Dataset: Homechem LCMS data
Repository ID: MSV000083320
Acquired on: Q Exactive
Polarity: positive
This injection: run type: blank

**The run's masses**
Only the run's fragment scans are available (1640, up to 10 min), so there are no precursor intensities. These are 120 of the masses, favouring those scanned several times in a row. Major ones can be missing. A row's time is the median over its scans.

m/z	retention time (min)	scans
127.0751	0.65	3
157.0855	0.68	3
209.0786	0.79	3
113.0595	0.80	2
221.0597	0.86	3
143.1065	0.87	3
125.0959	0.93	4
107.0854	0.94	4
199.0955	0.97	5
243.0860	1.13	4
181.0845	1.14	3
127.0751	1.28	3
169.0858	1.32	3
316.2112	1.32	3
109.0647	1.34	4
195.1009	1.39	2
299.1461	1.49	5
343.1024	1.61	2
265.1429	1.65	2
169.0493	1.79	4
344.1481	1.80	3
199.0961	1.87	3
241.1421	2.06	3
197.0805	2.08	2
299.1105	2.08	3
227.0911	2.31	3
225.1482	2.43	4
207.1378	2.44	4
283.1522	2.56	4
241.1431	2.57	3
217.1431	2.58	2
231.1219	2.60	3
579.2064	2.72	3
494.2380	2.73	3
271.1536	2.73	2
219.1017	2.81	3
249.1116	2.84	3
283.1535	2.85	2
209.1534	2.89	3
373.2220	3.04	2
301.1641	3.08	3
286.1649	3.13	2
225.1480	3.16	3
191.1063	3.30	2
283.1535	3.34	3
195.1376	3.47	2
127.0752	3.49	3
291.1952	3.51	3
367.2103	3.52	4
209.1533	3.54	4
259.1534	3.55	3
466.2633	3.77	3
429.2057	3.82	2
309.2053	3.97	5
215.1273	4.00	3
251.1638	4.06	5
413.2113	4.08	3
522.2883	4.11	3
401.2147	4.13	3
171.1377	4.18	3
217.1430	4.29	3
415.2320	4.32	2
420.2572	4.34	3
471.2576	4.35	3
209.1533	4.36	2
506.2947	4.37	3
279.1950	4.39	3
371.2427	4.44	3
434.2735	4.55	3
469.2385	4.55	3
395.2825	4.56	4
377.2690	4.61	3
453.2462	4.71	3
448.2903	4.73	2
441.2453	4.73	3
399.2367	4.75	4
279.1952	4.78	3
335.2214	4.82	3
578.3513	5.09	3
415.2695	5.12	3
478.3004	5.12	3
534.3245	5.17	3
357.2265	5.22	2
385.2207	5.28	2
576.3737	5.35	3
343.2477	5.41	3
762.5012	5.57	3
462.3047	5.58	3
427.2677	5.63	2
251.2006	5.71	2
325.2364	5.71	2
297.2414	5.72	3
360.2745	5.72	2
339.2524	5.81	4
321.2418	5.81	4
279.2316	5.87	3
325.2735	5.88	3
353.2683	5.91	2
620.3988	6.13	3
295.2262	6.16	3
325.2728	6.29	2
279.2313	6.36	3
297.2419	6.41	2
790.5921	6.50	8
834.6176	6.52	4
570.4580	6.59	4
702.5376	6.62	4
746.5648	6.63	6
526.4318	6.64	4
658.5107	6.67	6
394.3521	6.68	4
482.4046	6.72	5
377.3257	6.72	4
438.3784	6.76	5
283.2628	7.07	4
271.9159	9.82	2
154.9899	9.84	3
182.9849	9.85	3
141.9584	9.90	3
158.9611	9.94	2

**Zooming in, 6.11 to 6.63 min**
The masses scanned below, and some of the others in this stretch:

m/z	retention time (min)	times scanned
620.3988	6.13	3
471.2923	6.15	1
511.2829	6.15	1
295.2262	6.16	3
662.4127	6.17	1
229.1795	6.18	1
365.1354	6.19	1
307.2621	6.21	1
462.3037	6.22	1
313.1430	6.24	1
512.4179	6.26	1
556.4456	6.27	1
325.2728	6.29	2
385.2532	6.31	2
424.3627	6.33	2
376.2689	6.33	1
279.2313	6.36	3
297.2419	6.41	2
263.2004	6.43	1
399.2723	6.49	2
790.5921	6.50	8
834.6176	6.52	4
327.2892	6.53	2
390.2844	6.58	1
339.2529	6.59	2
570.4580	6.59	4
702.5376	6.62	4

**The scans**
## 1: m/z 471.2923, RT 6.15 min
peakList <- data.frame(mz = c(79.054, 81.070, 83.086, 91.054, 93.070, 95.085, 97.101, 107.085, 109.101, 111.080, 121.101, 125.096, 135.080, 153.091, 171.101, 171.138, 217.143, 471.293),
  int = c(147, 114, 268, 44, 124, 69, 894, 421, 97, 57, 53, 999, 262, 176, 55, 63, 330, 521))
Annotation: Ion formula probably C25H43O8+. This ion alone may not settle the call.
Peaks:
471.293: C25H43O8+ (precursor)
217.143: C11H21O4+
171.138: C10H19O2+
171.101: C9H15O3+
153.091: C9H13O2+
111.080: C7H11O+
109.101: C8H13+
107.085: C8H11+
97.101: C7H13+
95.085: C7H11+
93.070: C7H9+
91.054: C7H7+
83.086: C6H11+
81.070: C6H9+
79.054: C6H7+

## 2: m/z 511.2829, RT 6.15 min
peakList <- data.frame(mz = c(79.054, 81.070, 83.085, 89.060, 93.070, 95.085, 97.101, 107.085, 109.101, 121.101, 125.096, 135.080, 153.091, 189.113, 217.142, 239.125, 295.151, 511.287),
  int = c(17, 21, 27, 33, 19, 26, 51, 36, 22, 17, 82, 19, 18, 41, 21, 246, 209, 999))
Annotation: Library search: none. Formula: undetermined. Fragments with one fitting formula: 109.101 C8H13+, 107.085 C8H11+, 97.101 C7H13+, 95.085 C7H11+, 93.070 C7H9+, 89.060 C4H9O2+, 83.085 C6H11+, 81.070 C6H9+, 79.054 C6H7+.

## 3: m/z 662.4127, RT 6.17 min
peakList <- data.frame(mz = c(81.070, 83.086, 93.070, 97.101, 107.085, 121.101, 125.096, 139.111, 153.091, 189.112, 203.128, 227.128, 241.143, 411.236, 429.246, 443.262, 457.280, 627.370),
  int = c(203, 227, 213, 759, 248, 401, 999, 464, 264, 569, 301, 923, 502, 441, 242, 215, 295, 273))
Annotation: Ion formula probably C33H60NO12+.
Peaks:
627.370: C33H55O11+ (loss of H2O + NH3)
457.280: C24H41O8+
443.262: C23H39O8+
429.246: C22H37O8+
411.236: C22H35O7+
241.143: C13H21O4+
227.128: C12H19O4+
203.128: C10H19O4+
189.112: C9H17O4+
153.091: C9H13O2+
139.111: C9H15O+
107.085: C8H11+
97.101: C7H13+
93.070: C7H9+
83.086: C6H11+
81.070: C6H9+

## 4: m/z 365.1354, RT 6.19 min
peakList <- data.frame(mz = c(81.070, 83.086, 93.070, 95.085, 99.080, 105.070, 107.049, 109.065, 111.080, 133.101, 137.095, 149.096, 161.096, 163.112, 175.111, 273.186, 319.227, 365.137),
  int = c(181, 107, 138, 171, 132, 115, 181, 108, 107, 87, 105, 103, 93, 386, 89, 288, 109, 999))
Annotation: C20H22NaO5+; most likely C20H22O5 as [M+Na]+. No structure assigned.
Peaks:
365.137: C20H22NaO5+ (precursor)
175.111: C12H15O+
163.112: C11H15O+
161.096: C11H13O+
137.095: C9H13O+
111.080: C7H11O+
109.065: C7H9O+
107.049: C7H7O+
105.070: C8H9+
99.080: C6H11O+
95.085: C7H11+
93.070: C7H9+
83.086: C6H11+
81.070: C6H9+

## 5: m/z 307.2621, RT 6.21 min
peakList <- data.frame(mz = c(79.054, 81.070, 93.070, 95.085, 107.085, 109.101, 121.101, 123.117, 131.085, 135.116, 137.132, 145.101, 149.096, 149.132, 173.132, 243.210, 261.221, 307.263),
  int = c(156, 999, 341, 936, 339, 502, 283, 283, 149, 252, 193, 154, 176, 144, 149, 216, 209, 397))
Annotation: C20H35O2+; most likely C20H34O2 as [M+H]+. No structure assigned. Likely class: Fatty Acyls.
Peaks:
307.263: C20H35O2+ (precursor)
261.221: C18H29O+ (loss of C2H6O)
243.210: C18H27+
149.132: C11H17+
145.101: C11H13+
137.132: C10H17+
135.116: C10H15+
131.085: C10H11+
123.117: C9H15+
109.101: C8H13+
107.085: C8H11+
95.085: C7H11+
93.070: C7H9+
81.070: C6H9+
79.054: C6H7+

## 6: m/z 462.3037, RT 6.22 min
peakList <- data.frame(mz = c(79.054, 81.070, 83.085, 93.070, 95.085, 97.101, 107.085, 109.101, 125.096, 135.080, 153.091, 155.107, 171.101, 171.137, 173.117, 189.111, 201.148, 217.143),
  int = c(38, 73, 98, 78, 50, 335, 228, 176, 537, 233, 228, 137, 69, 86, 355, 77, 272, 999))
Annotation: Ion formula probably C21H45NNaO8+. This ion alone may not settle the call.
Peaks:
217.143: C11H21O4+
201.148: C11H21O3+
189.111: C9H17O4+
173.117: C9H17O3+
171.137: C10H19O2+
171.101: C9H15O3+
155.107: C9H15O2+
153.091: C9H13O2+
109.101: C8H13+
107.085: C8H11+
97.101: C7H13+
95.085: C7H11+
93.070: C7H9+
83.085: C6H11+
81.070: C6H9+

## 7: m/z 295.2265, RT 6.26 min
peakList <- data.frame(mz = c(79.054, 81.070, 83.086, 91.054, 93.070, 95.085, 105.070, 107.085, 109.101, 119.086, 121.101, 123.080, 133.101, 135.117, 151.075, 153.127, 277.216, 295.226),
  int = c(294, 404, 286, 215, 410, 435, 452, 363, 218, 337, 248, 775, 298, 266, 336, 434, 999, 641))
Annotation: Composition C18H31O3+; not identified further.
Peaks:
295.226: C18H31O3+ (precursor)
277.216: C18H29O2+ (loss of H2O)
153.127: C10H17O+
151.075: C9H11O2+
135.117: C10H15+
119.086: C9H11+
109.101: C8H13+
107.085: C8H11+
105.070: C8H9+
95.085: C7H11+
93.070: C7H9+
91.054: C7H7+
83.086: C6H11+
81.070: C6H9+
79.054: C6H7+

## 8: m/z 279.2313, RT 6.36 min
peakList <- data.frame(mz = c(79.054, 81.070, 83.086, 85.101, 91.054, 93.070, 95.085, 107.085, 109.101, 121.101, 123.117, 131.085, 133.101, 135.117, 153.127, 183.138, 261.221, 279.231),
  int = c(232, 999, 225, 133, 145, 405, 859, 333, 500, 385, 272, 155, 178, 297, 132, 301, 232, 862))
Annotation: Composition C18H31O2+; not identified further. Likely class: Fatty Acyls.
Peaks:
279.231: C18H31O2+ (precursor)
261.221: C18H29O+ (loss of H2O)
183.138: C11H19O2+ (loss of C7H12)
153.127: C10H17O+
135.117: C10H15+
131.085: C10H11+
123.117: C9H15+
109.101: C8H13+
107.085: C8H11+
95.085: C7H11+
93.070: C7H9+
91.054: C7H7+
85.101: C6H13+
83.086: C6H11+
81.070: C6H9+
79.054: C6H7+

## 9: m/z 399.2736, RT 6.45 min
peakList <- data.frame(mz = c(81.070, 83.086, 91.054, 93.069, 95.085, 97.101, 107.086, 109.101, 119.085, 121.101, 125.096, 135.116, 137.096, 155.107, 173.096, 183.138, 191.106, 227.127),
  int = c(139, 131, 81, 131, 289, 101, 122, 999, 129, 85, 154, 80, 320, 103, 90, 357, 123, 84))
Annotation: Composition C22H39O6+; not identified further.
Peaks:
227.127: C12H19O4+
191.106: C12H15O2+
183.138: C11H19O2+
173.096: C12H13O+
155.107: C9H15O2+
137.096: C9H13O+
135.116: C10H15+
119.085: C9H11+
109.101: C8H13+
107.086: C8H11+
97.101: C7H13+
95.085: C7H11+
93.069: C7H9+
91.054: C7H7+
83.086: C6H11+
81.070: C6H9+

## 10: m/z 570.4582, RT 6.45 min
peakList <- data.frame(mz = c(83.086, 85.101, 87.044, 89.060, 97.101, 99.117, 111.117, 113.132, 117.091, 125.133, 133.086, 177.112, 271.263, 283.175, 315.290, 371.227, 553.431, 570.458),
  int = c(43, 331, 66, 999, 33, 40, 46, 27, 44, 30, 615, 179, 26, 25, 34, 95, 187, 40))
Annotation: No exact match. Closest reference: Polidocanol, CCCCCCCCCCCCOCCOCCOCCOCCOCCOCCOCCOCCOCCO ([M+NH4]+ 600.4681), shifted by -30.0106 (-CH2O). So [M+NH4]+ of C29H60O9. The formula is firmer than the structure.
Peaks:
570.458: C29H64NO9+ (precursor)
553.431: C29H61O9+ (loss of NH3)
371.227: C16H35O9+
283.175: C12H27O7+
271.263: C17H35O2+
177.112: C8H17O4+
125.133: C9H17+
117.091: C6H13O2+
113.132: C8H17+
111.117: C8H15+
99.117: C7H15+
97.101: C7H13+
89.060: C4H9O2+
87.044: C4H7O2+
85.101: C6H13+
83.086: C6H11+

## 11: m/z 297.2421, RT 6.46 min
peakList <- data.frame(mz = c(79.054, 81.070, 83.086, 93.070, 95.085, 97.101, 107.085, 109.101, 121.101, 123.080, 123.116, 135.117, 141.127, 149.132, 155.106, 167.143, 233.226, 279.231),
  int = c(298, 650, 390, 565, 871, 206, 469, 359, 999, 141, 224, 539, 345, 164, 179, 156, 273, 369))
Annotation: Composition C18H33O3+; not identified further.
Peaks:
279.231: C18H31O2+ (loss of H2O)
233.226: C17H29+ (loss of CH2O2 + H2O)
167.143: C11H19O+
155.106: C9H15O2+
149.132: C11H17+
141.127: C9H17O+
135.117: C10H15+
123.116: C9H15+
109.101: C8H13+
107.085: C8H11+
97.101: C7H13+
95.085: C7H11+
93.070: C7H9+
83.086: C6H11+
81.070: C6H9+
79.054: C6H7+

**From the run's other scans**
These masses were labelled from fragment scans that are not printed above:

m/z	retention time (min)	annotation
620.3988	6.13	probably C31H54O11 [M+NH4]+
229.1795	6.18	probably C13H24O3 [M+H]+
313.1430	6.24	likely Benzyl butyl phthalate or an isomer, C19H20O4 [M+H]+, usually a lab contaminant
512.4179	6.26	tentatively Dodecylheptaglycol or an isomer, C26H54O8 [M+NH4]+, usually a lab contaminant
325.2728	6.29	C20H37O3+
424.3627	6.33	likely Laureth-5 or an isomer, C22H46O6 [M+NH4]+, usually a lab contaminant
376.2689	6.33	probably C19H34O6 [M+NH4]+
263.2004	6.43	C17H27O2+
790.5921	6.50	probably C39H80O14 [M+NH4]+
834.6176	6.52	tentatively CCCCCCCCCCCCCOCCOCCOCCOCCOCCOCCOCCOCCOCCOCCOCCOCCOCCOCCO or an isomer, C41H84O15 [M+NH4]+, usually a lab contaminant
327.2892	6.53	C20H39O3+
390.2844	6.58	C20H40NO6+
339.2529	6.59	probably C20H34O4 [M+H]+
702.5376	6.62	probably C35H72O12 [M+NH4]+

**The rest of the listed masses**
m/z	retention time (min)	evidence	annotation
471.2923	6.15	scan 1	tentatively C25H43O8+
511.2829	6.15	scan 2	unlabelled
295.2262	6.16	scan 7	C18H31O3+
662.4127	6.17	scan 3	tentatively C33H60NO12+
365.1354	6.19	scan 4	probably C20H22O5 [M+Na]+
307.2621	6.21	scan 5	probably C20H34O2 [M+H]+
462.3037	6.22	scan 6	tentatively C21H45NNaO8+
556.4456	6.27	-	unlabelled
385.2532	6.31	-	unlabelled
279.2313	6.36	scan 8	C18H31O2+
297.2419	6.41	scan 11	C18H33O3+
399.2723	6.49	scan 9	C22H39O6+
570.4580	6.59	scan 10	probably C29H60O9 [M+NH4]+, in a PEG-type series, so probably a contaminant